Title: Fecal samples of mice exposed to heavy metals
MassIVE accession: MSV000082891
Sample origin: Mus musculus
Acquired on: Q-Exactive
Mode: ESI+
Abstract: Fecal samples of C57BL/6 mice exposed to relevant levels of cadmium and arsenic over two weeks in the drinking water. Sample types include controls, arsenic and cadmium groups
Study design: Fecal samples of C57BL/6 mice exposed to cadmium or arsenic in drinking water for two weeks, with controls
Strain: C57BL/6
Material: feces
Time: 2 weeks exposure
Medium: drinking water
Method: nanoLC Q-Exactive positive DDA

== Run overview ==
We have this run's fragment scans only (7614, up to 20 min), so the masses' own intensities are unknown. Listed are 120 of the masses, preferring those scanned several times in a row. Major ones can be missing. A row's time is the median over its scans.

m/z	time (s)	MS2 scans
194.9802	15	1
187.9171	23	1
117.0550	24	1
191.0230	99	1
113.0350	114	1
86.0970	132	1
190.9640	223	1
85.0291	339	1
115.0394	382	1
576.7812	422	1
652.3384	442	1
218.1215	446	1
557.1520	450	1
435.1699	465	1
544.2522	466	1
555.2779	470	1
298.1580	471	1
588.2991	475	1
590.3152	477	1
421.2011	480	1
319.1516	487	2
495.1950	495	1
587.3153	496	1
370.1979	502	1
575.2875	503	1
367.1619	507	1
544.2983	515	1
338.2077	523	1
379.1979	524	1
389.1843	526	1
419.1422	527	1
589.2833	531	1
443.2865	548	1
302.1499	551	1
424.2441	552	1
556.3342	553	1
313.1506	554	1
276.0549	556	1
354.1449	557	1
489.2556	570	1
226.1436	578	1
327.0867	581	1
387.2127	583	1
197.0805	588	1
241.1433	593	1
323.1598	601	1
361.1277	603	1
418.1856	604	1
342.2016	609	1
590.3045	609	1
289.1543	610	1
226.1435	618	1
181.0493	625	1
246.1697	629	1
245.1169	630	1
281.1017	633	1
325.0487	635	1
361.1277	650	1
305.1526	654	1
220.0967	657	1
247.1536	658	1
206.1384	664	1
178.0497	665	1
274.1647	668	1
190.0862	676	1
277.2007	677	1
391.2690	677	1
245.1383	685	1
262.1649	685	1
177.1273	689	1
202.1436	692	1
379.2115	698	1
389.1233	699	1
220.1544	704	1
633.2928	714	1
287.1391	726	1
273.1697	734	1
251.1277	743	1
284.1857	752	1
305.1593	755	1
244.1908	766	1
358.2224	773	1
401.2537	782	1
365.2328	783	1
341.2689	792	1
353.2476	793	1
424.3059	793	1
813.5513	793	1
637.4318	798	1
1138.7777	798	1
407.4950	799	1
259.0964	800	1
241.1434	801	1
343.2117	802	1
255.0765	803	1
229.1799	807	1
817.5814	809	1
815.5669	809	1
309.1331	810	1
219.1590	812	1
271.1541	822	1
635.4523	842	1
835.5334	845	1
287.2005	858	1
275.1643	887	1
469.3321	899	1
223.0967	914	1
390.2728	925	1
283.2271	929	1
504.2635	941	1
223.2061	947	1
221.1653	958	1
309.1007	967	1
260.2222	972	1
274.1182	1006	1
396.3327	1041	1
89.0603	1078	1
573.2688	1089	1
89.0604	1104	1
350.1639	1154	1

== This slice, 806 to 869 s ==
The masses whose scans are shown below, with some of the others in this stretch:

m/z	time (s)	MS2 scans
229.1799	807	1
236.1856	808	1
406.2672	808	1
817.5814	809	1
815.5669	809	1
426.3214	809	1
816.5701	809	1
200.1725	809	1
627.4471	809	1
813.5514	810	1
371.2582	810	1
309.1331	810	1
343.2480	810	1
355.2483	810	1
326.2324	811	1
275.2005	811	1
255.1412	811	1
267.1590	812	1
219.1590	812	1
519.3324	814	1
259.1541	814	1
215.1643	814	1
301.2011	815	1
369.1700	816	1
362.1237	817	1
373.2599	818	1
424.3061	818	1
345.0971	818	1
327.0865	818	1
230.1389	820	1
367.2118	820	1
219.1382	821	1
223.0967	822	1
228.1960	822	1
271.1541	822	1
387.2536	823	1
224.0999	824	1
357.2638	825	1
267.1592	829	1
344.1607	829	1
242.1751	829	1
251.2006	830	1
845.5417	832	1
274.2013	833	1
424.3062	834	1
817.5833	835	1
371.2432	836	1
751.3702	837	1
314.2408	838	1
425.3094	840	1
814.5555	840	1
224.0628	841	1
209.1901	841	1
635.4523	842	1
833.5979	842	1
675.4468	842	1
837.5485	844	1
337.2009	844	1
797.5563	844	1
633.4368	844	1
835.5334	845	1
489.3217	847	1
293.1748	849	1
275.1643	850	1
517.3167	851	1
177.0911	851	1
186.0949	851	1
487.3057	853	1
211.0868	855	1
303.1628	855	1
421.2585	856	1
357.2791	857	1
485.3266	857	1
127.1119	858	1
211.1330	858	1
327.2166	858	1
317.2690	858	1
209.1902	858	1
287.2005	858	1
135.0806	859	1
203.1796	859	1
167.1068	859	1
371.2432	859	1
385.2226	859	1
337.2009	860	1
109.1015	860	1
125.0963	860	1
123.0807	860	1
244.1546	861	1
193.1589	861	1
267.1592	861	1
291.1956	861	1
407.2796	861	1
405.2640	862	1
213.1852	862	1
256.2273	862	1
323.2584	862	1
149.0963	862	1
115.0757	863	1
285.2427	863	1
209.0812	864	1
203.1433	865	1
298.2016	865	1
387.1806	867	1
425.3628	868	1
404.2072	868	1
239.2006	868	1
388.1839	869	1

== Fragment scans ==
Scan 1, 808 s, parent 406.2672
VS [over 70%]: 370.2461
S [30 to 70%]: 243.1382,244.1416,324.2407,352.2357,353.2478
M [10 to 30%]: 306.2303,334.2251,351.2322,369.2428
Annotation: Composition C24H37O5+; not identified further. The selected precursor is its M+1 isotope peak.

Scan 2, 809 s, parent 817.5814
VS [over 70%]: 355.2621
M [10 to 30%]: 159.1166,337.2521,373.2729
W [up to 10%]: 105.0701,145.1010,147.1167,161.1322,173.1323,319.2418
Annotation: Composition C48H81O10+; not identified further.

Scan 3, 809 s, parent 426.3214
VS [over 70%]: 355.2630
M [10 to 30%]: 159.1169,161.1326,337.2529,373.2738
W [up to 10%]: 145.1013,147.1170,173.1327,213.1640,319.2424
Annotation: [M+NH4]+ of C24H40O5, probably Muricholic acid, CC(CCC(=O)O)C1CCC2C3C(O)C(O)C4CC(O)CCC4(C)C3CCC12C. Likely class: Steroids and steroid derivatives.
Chance of each structure for C24H40O5 [M+NH4]+:
Muricholic acid, CC(CCC(=O)O)C1CCC2C3C(O)C(O)C4CC(O)CCC4(C)C3CCC12C (73%)
CC(CCC(=O)O)C1CCC2C3C(O)CC4CC(O)CCC4(C)C3C(O)CC12C (5%)
none of these (22%)
Annotated peaks:
145.1013 C11H13+
147.1170 C11H15+
159.1169 C12H15+
161.1326 C12H17+
173.1327 C13H17+
213.1640 C16H21+
337.2529 C24H33O+
355.2630 C24H35O2+
373.2738 C24H37O3+

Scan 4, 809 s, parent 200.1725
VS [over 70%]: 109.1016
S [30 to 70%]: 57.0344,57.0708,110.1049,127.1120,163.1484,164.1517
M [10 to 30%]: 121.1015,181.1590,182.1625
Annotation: Composition C12H23O2+; not identified further. The selected precursor is its M+1 isotope peak.

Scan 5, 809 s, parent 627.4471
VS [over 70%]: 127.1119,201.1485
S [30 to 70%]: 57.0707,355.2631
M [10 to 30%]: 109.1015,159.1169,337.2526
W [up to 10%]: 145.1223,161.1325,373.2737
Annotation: By mass alone: 161.1325 C12H17+, 159.1169 C12H15+, 109.1015 C8H13+, 57.0707 C4H9+. No confident formula. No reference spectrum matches.

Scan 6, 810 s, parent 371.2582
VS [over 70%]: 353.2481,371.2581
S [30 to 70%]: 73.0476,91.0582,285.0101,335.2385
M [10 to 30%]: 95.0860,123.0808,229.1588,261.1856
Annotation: Ion C24H35O3+, likely [M+H-2H2O]+ of C24H38O5; structure open.
Annotated peaks:
95.0860 C7H11+
123.0808 C8H11O+
229.1588 C16H21O+
261.1856 C17H25O2+
335.2385 C24H31O+
353.2481 C24H33O2+
371.2581 precursor

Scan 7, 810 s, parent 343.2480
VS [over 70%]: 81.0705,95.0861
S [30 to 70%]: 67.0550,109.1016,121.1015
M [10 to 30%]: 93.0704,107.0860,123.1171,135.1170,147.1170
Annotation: Ion C19H35O5+, likely [M+H]+ of C19H34O5; structure open.
Annotated peaks:
67.0550 C5H7+
81.0705 C6H9+
93.0704 C7H9+
95.0861 C7H11+
107.0860 C8H11+
109.1016 C8H13+
121.1015 C9H13+
123.1171 C9H15+
135.1170 C10H15+
147.1170 C11H15+

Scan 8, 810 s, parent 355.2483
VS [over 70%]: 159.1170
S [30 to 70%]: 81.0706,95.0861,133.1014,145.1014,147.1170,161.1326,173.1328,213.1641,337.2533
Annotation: Ion C20H35O5+, likely [M+H]+ of C20H34O5; structure open.
Annotated peaks:
81.0706 C6H9+
95.0861 C7H11+
133.1014 C10H13+
145.1014 C11H13+
147.1170 C11H15+
159.1170 C12H15+
161.1326 C12H17+
173.1328 C13H17+

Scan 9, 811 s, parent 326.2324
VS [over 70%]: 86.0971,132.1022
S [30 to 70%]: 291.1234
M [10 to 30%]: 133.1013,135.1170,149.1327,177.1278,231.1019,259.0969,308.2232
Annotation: Ion C18H32NO4+, likely [M+H]+ of C18H31NO4; structure open.
Annotated peaks:
86.0971 C5H12N+
132.1022 C6H14NO2+
133.1013 C10H13+
135.1170 C10H15+
149.1327 C11H17+
177.1278 C12H17O+
308.2232 C18H30NO3+

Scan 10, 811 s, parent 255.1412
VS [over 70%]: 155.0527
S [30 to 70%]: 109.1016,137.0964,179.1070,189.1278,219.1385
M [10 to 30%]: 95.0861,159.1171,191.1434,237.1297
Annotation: Ion C14H23O2S+, likely [M+H]+ of C14H22O2S; structure open.
Annotated peaks:
95.0861 C7H11+
109.1016 C8H13+
137.0964 C9H13O+
155.0527 C8H11OS+
159.1171 C12H15+
179.1070 C11H15O2+
189.1278 C13H17O+
191.1434 C13H19O+
219.1385 C14H19O2+

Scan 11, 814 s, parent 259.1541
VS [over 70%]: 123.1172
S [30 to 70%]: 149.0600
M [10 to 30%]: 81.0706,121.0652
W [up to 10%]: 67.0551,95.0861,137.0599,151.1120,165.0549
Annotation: Tentative composition C13H23O5+.
Annotated peaks:
81.0706 C6H9+
121.0652 C8H9O+
123.1172 C9H15+
151.1120 C10H15O+

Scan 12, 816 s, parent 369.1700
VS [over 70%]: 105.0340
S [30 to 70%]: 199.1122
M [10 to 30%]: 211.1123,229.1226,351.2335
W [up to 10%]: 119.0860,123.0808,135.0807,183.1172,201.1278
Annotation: Tentative composition C22H25O5+.
Annotated peaks:
105.0340 C7H5O+
119.0860 C9H11+
123.0808 C8H11O+
135.0807 C9H11O+
183.1172 C14H15+
199.1122 C14H15O+
201.1278 C14H17O+
211.1123 C15H15O+
229.1226 C15H17O2+

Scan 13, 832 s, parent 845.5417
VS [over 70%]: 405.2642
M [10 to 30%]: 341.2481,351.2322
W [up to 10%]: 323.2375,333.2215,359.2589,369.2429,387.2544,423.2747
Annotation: Tentative composition C48H77O12+.
Annotated peaks:
323.2375 C23H31O+
341.2481 C23H33O2+
351.2322 C24H31O2+
369.2429 C24H33O3+
387.2544 C24H35O4+
405.2642 C24H37O5+
423.2747 C24H39O6+

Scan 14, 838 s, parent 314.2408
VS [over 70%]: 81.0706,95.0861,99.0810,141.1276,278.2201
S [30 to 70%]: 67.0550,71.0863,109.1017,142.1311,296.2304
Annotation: Composition C18H33O4+; not identified further. The selected precursor is its M+1 isotope peak.

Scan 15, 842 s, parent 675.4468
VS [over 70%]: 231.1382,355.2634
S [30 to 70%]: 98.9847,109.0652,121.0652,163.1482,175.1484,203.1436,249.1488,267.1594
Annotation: Tentative composition C39H63O9+.
Annotated peaks:
109.0652 C7H9O+
121.0652 C8H9O+
163.1482 C12H19+
175.1484 C13H19+
203.1436 C14H19O+
231.1382 C15H19O2+
249.1488 C15H21O3+
267.1594 C15H23O4+
355.2634 C24H35O2+

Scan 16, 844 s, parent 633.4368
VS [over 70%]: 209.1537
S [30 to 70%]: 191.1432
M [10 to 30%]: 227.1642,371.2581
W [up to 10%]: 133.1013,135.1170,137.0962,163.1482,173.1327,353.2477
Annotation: Formula candidates: C37H61O8+ 0.75. If right, neutral C37H60O8, [M+H]+. Assuming C37H61O8+: assigned product ions: 371.2581 C24H35O3+, 353.2477 C24H33O2+, 227.1642 C13H23O3+, 209.1537 C13H21O2+, 191.1432 C13H19O+, 173.1327 C13H17+, 163.1482 C12H19+, 137.0962 C9H13O+, 135.1170 C10H15+. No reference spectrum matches.

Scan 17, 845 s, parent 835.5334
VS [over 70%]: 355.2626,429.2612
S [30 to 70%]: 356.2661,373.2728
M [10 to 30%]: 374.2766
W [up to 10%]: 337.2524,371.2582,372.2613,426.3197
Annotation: Tentative composition C48H76NaO10+. Another ion of the same compound would help confirm this.
Annotated peaks:
373.2728 C22H38NaO3+

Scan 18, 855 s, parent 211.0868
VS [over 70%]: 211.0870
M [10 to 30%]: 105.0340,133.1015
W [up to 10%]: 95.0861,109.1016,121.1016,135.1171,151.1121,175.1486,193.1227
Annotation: Tentative composition C13H11N2O+. The call may need more than this one scan.

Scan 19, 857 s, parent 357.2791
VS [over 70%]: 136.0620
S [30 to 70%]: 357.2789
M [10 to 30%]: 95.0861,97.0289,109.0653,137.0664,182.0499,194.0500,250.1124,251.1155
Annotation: Tentative composition C24H37O2+. Much of the strong signal is not assigned to this ion.

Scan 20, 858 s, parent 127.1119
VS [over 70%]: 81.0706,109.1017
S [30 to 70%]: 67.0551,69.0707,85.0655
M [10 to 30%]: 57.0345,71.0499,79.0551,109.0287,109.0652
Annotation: Composition C8H15O+; not identified further.
Annotated peaks:
57.0345 C3H5O+
67.0551 C5H7+
69.0707 C5H9+
71.0499 C4H7O+
79.0551 C6H7+
81.0706 C6H9+
85.0655 C5H9O+
109.1017 C8H13+

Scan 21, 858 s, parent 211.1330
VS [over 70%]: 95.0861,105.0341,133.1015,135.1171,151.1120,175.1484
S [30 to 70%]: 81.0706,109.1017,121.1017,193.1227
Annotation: Composition C12H19O3+; not identified further.
Annotated peaks:
81.0706 C6H9+
95.0861 C7H11+
105.0341 C7H5O+
109.1017 C8H13+
121.1017 C9H13+
133.1015 C10H13+
135.1171 C10H15+
151.1120 C10H15O+
193.1227 C12H17O2+

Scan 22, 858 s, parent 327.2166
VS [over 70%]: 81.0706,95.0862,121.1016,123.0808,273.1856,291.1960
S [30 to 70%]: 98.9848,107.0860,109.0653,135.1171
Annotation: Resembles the [M+H-H2O]+ spectrum of FA 18:2;O3 (m/z 311.2217); the precursor differs by +O. 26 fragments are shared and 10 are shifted. That gives C18H31O5+. The scaffold is a hypothesis.
Annotated peaks:
81.0706 C6H9+
95.0862 C7H11+
107.0860 C8H11+
109.0653 C7H9O+
121.1016 C9H13+
123.0808 C8H11O+
135.1171 C10H15+
273.1856 C18H25O2+
291.1960 C18H27O3+

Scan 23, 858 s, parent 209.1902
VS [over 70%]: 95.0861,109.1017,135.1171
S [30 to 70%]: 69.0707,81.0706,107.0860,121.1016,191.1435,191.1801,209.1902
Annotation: Composition C14H25O+; not identified further.
Annotated peaks:
69.0707 C5H9+
81.0706 C6H9+
95.0861 C7H11+
107.0860 C8H11+
109.1017 C8H13+
121.1016 C9H13+
135.1171 C10H15+
191.1801 C14H23+
209.1902 precursor

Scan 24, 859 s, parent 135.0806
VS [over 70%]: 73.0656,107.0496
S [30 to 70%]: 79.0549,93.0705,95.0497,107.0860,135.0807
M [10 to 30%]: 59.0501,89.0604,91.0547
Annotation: Composition C9H11O+; not identified further.
Annotated peaks:
59.0501 C3H7O+
79.0549 C6H7+
91.0547 C7H7+
93.0705 C7H9+
95.0497 C6H7O+
107.0496 C7H7O+
107.0860 C8H11+
135.0807 precursor

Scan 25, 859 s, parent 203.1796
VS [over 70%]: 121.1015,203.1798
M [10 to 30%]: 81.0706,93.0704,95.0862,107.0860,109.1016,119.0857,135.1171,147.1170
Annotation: Composition C15H23+; not identified further.
Annotated peaks:
81.0706 C6H9+
93.0704 C7H9+
95.0862 C7H11+
107.0860 C8H11+
109.1016 C8H13+
119.0857 C9H11+
121.1015 C9H13+
135.1171 C10H15+
147.1170 C11H15+
203.1798 precursor

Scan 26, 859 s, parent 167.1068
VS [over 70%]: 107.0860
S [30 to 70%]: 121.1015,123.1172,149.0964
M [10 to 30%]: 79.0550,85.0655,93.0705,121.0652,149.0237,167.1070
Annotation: Composition C10H15O2+; not identified further.
Annotated peaks:
79.0550 C6H7+
85.0655 C5H9O+
93.0705 C7H9+
107.0860 C8H11+
121.0652 C8H9O+
121.1015 C9H13+
123.1172 C9H15+
149.0964 C10H13O+
167.1070 precursor

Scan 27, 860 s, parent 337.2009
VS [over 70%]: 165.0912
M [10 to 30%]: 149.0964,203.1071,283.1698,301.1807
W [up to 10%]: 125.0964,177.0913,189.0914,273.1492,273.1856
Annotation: Composition C19H29O5+; not identified further.
Annotated peaks:
125.0964 C8H13O+
149.0964 C10H13O+
165.0912 C10H13O2+
177.0913 C11H13O2+
189.0914 C12H13O2+
203.1071 C13H15O2+
273.1492 C17H21O3+
273.1856 C18H25O2+
283.1698 C19H23O2+
301.1807 C19H25O3+

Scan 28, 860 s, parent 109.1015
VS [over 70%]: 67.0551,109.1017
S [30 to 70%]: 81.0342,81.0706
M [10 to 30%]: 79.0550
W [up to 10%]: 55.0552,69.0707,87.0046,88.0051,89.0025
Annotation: Composition C8H13+; not identified further.
Annotated peaks:
55.0552 C4H7+
67.0551 C5H7+
69.0707 C5H9+
79.0550 C6H7+
81.0706 C6H9+
109.1017 precursor

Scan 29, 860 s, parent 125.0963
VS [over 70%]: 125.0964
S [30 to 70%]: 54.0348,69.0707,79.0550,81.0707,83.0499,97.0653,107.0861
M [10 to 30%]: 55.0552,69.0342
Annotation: Composition C8H13O+; not identified further.
Annotated peaks:
55.0552 C4H7+
69.0342 C4H5O+
69.0707 C5H9+
79.0550 C6H7+
81.0707 C6H9+
83.0499 C5H7O+
97.0653 C6H9O+
107.0861 C8H11+
125.0964 precursor

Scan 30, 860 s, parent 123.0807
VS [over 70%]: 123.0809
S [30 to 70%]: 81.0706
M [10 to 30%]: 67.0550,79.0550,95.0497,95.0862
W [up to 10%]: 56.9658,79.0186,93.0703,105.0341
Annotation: Composition C8H11O+; not identified further.
Annotated peaks:
67.0550 C5H7+
79.0186 C5H3O+
79.0550 C6H7+
81.0706 C6H9+
93.0703 C7H9+
95.0497 C6H7O+
95.0862 C7H11+
123.0809 precursor

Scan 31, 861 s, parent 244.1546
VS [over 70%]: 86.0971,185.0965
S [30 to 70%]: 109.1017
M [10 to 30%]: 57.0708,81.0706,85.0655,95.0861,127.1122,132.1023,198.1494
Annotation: Composition C12H22NO4+; not identified further. Likely class: Carboxylic acids and derivatives.
Annotated peaks:
57.0708 C4H9+
81.0706 C6H9+
85.0655 C5H9O+
86.0971 C5H12N+
95.0861 C7H11+
109.1017 C8H13+
127.1122 C8H15O+
132.1023 C6H14NO2+
198.1494 C11H20NO2+

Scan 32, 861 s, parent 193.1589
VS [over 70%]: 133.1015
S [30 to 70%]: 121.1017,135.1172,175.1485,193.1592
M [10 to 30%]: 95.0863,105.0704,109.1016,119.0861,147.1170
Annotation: Composition C13H21O+; not identified further.
Annotated peaks:
95.0863 C7H11+
105.0704 C8H9+
109.1016 C8H13+
119.0861 C9H11+
121.1017 C9H13+
133.1015 C10H13+
135.1172 C10H15+
147.1170 C11H15+
175.1485 C13H19+
193.1592 precursor

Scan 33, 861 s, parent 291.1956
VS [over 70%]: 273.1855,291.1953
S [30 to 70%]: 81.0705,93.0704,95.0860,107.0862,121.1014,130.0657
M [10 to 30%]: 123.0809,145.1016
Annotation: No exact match. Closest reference: FA 18:2;O3 ([M+H-2H2O]+ 293.2111), shifted by -2.0157 (-H2). 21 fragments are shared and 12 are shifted. Ion formula C18H27O3+. The link is tentative.
Annotated peaks:
81.0705 C6H9+
93.0704 C7H9+
95.0860 C7H11+
107.0862 C8H11+
121.1014 C9H13+
123.0809 C8H11O+
145.1016 C11H13+
273.1855 C18H25O2+
291.1953 precursor

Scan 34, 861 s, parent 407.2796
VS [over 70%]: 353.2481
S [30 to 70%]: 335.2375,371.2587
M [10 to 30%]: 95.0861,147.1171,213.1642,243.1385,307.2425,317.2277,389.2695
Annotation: [M+H]+ of 3-alpha-7-beta-12-keto (C24H38O5); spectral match. CC(CCC(=O)O)C1CCC2C3C(O)CC4CC(O)CCC4(C)C3CC(=O)C12C Alternative with the same formula: CC(CCC(=O)O)C1CCC2C3C(=O)C(O)C4CC(O)CCC4(C)C3CCC12C. (Lipids and lipid-like molecules / Steroids and steroid derivatives).
Annotated peaks:
95.0861 C7H11+
147.1171 C11H15+
213.1642 C16H21+
307.2425 C23H31+
317.2277 C24H29+
335.2375 C24H31O+
353.2481 C24H33O2+
371.2587 C24H35O3+
389.2695 C24H37O4+

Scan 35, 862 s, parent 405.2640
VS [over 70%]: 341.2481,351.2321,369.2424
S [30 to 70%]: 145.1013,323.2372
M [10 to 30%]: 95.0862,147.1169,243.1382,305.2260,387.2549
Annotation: Ion C24H37O5+, likely [M+H]+ of C24H36O5; structure open.
Annotated peaks:
95.0862 C7H11+
145.1013 C11H13+
147.1169 C11H15+
243.1382 C16H19O2+
305.2260 C23H29+
323.2372 C23H31O+
341.2481 C23H33O2+
351.2321 C24H31O2+
369.2424 C24H33O3+
387.2549 C24H35O4+

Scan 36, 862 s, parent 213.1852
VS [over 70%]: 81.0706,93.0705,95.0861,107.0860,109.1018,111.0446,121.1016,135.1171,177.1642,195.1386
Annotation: Ion C13H25O2+, likely [M+H]+ of C13H24O2; structure open.
Annotated peaks:
81.0706 C6H9+
93.0705 C7H9+
95.0861 C7H11+
107.0860 C8H11+
109.1018 C8H13+
135.1171 C10H15+
177.1642 C13H21+

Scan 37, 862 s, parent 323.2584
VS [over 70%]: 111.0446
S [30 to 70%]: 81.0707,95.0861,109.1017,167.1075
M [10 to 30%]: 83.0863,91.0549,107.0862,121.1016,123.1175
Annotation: Composition C20H35O3+; not identified further.
Annotated peaks:
81.0707 C6H9+
83.0863 C6H11+
91.0549 C7H7+
95.0861 C7H11+
107.0862 C8H11+
109.1017 C8H13+
111.0446 C6H7O2+
121.1016 C9H13+
123.1175 C9H15+
167.1075 C10H15O2+

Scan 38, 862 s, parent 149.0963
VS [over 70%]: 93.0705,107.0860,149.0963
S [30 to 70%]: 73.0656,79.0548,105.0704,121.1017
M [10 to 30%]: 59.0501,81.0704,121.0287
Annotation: Composition C10H13O+; not identified further.
Annotated peaks:
59.0501 C3H7O+
73.0656 C4H9O+
79.0548 C6H7+
81.0704 C6H9+
93.0705 C7H9+
105.0704 C8H9+
107.0860 C8H11+
121.1017 C9H13+
149.0963 precursor

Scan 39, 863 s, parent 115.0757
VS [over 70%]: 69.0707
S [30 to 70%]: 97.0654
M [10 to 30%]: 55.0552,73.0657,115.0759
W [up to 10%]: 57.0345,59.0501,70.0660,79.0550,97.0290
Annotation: Ion C6H11O2+, likely [M+H]+ of C6H10O2; structure open. Likely class: Lactones.
Annotated peaks:
55.0552 C4H7+
57.0345 C3H5O+
59.0501 C3H7O+
69.0707 C5H9+
73.0657 C4H9O+
97.0654 C6H9O+
115.0759 precursor

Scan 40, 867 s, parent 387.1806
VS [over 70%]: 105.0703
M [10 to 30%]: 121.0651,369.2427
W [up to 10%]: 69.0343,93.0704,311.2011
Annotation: Ion C22H27O6+, likely [M+H]+ of C22H26O6; structure open.
Chance of each structure for C22H26O6 [M+H]+:
Cc1ccc(C2OC3COC(c4ccc(C)cc4)OC3C(C(O)CO)O2)cc1 (51%)
Cc1ccc(C2OCC(C3OC(c4ccc(C)cc4)OC3C(O)CO)O2)cc1 (5%)
Cc1ccc(C2OCC(C(O)C(O)C3COC(c4ccc(C)cc4)O3)O2)cc1 (4%)
none of these (40%)
Annotated peaks:
69.0343 C4H5O+
105.0703 C8H9+
121.0651 C8H9O+

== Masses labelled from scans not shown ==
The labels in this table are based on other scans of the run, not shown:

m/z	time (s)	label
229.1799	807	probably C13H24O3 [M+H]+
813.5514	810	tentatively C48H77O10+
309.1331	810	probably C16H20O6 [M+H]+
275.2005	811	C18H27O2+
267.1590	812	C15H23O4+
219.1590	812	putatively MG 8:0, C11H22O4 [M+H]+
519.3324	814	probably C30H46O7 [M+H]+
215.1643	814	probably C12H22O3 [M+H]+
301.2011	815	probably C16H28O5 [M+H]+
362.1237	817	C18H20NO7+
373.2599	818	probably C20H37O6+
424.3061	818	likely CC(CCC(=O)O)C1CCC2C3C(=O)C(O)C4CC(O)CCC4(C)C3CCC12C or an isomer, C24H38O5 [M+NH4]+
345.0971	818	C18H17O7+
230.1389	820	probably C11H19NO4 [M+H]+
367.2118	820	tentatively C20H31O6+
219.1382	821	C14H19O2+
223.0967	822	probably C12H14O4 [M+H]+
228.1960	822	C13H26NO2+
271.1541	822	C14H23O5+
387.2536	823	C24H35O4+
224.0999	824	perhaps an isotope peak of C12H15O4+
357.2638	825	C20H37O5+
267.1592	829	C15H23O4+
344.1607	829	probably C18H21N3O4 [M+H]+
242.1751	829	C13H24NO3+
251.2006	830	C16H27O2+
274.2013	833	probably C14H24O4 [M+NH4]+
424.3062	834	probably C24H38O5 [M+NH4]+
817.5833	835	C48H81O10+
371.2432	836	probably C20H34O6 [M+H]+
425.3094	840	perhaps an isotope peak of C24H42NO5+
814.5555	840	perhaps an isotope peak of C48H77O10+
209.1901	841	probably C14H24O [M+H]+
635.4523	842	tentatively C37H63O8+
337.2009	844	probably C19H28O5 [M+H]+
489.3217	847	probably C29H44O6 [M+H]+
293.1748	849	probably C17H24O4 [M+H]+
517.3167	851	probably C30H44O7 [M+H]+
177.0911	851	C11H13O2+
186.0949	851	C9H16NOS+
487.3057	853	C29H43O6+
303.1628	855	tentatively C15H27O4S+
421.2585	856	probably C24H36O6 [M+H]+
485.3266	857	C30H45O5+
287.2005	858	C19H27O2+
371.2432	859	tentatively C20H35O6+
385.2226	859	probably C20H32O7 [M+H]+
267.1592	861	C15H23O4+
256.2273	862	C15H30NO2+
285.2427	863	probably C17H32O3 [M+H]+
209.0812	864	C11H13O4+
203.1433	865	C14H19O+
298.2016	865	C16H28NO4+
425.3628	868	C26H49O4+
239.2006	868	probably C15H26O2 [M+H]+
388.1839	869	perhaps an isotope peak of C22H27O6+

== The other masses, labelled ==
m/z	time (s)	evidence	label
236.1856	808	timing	probably [M+NH4]+ of the molecule that gives 219.1590 (putatively MG 8:0)
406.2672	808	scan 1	perhaps an isotope peak of C24H37O5+
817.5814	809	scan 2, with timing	probably [2M+H]+ of the molecule that gives 426.3214 (likely Muricholic acid)
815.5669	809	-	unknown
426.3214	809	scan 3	likely Muricholic acid, C24H40O5 [M+NH4]+
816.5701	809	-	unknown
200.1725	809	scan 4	perhaps an isotope peak of C12H23O2+
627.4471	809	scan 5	unknown
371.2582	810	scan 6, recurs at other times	probably C24H38O5 [M+H-2H2O]+ (perhaps background, or a peak's tail)
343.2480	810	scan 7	probably C19H34O5 [M+H]+
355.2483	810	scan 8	probably C20H34O5 [M+H]+
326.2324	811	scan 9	probably C18H31NO4 [M+H]+
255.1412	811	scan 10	probably C14H22O2S [M+H]+
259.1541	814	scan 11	tentatively C13H23O5+
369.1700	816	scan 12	tentatively C22H25O5+
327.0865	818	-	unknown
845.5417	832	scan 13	tentatively C48H77O12+
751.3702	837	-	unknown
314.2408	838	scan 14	perhaps an isotope peak of C18H33O4+
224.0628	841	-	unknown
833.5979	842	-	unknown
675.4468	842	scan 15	tentatively C39H63O9+
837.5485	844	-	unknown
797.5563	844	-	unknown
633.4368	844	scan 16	unknown
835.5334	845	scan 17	tentatively C48H76NaO10+
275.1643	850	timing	probably [M+H-H2O]+ of the molecule that gives 293.1748 (C17H24O4)
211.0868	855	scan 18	tentatively C13H11N2O+
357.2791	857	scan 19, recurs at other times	tentatively C24H37O2+ (the spectrum may be mixed) (perhaps background, or a peak's tail)
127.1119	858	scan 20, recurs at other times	C8H15O+ (perhaps background, or a peak's tail)
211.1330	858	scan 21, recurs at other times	C12H19O3+ (perhaps background, or a peak's tail)
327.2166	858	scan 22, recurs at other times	C18H31O5+ (perhaps background, or a peak's tail)
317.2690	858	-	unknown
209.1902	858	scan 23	C14H25O+
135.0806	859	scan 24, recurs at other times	C9H11O+ (perhaps background, or a peak's tail)
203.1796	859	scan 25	C15H23+
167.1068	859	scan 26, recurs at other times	C10H15O2+ (perhaps background, or a peak's tail)
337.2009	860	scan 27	C19H29O5+
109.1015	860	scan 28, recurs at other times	C8H13+ (perhaps background, or a peak's tail)
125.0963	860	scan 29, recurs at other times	C8H13O+ (perhaps background, or a peak's tail)
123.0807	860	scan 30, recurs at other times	C8H11O+ (perhaps background, or a peak's tail)
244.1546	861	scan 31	C12H22NO4+
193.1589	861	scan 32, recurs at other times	C13H21O+ (perhaps background, or a peak's tail)
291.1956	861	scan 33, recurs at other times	C18H27O3+ (perhaps background, or a peak's tail)
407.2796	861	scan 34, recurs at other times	putatively 3-alpha-7-beta-12-keto or an isomer, C24H38O5 [M+H]+ (perhaps background, or a peak's tail)
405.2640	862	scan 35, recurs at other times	probably C24H36O5 [M+H]+ (perhaps background, or a peak's tail)
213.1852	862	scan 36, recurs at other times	probably C13H24O2 [M+H]+ (perhaps background, or a peak's tail)
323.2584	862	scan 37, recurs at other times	C20H35O3+ (perhaps background, or a peak's tail)
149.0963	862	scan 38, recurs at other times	C10H13O+ (perhaps background, or a peak's tail)
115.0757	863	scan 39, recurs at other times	probably C6H10O2 [M+H]+ (perhaps background, or a peak's tail)
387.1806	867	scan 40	probably C22H26O6 [M+H]+
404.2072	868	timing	probably [M+NH4]+ of the molecule that gives 387.1806 (C22H26O6)

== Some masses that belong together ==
- At 809 s, 2 masses probably come from one molecule, likely Muricholic acid (C24H40O5): 426.3214 [M+NH4]+ and 817.5814 [2M+H]+.
- At 812 s, 2 masses probably come from one molecule, putatively MG 8:0 (C11H22O4): 219.1590 [M+H]+ and 236.1856 [M+NH4]+.
- At 849 s, 2 masses probably come from one molecule, C17H24O4: 293.1748 [M+H]+ and 275.1643 [M+H-H2O]+.
- At 867 s, 2 masses probably come from one molecule, C22H26O6: 387.1806 [M+H]+ and 404.2072 [M+NH4]+.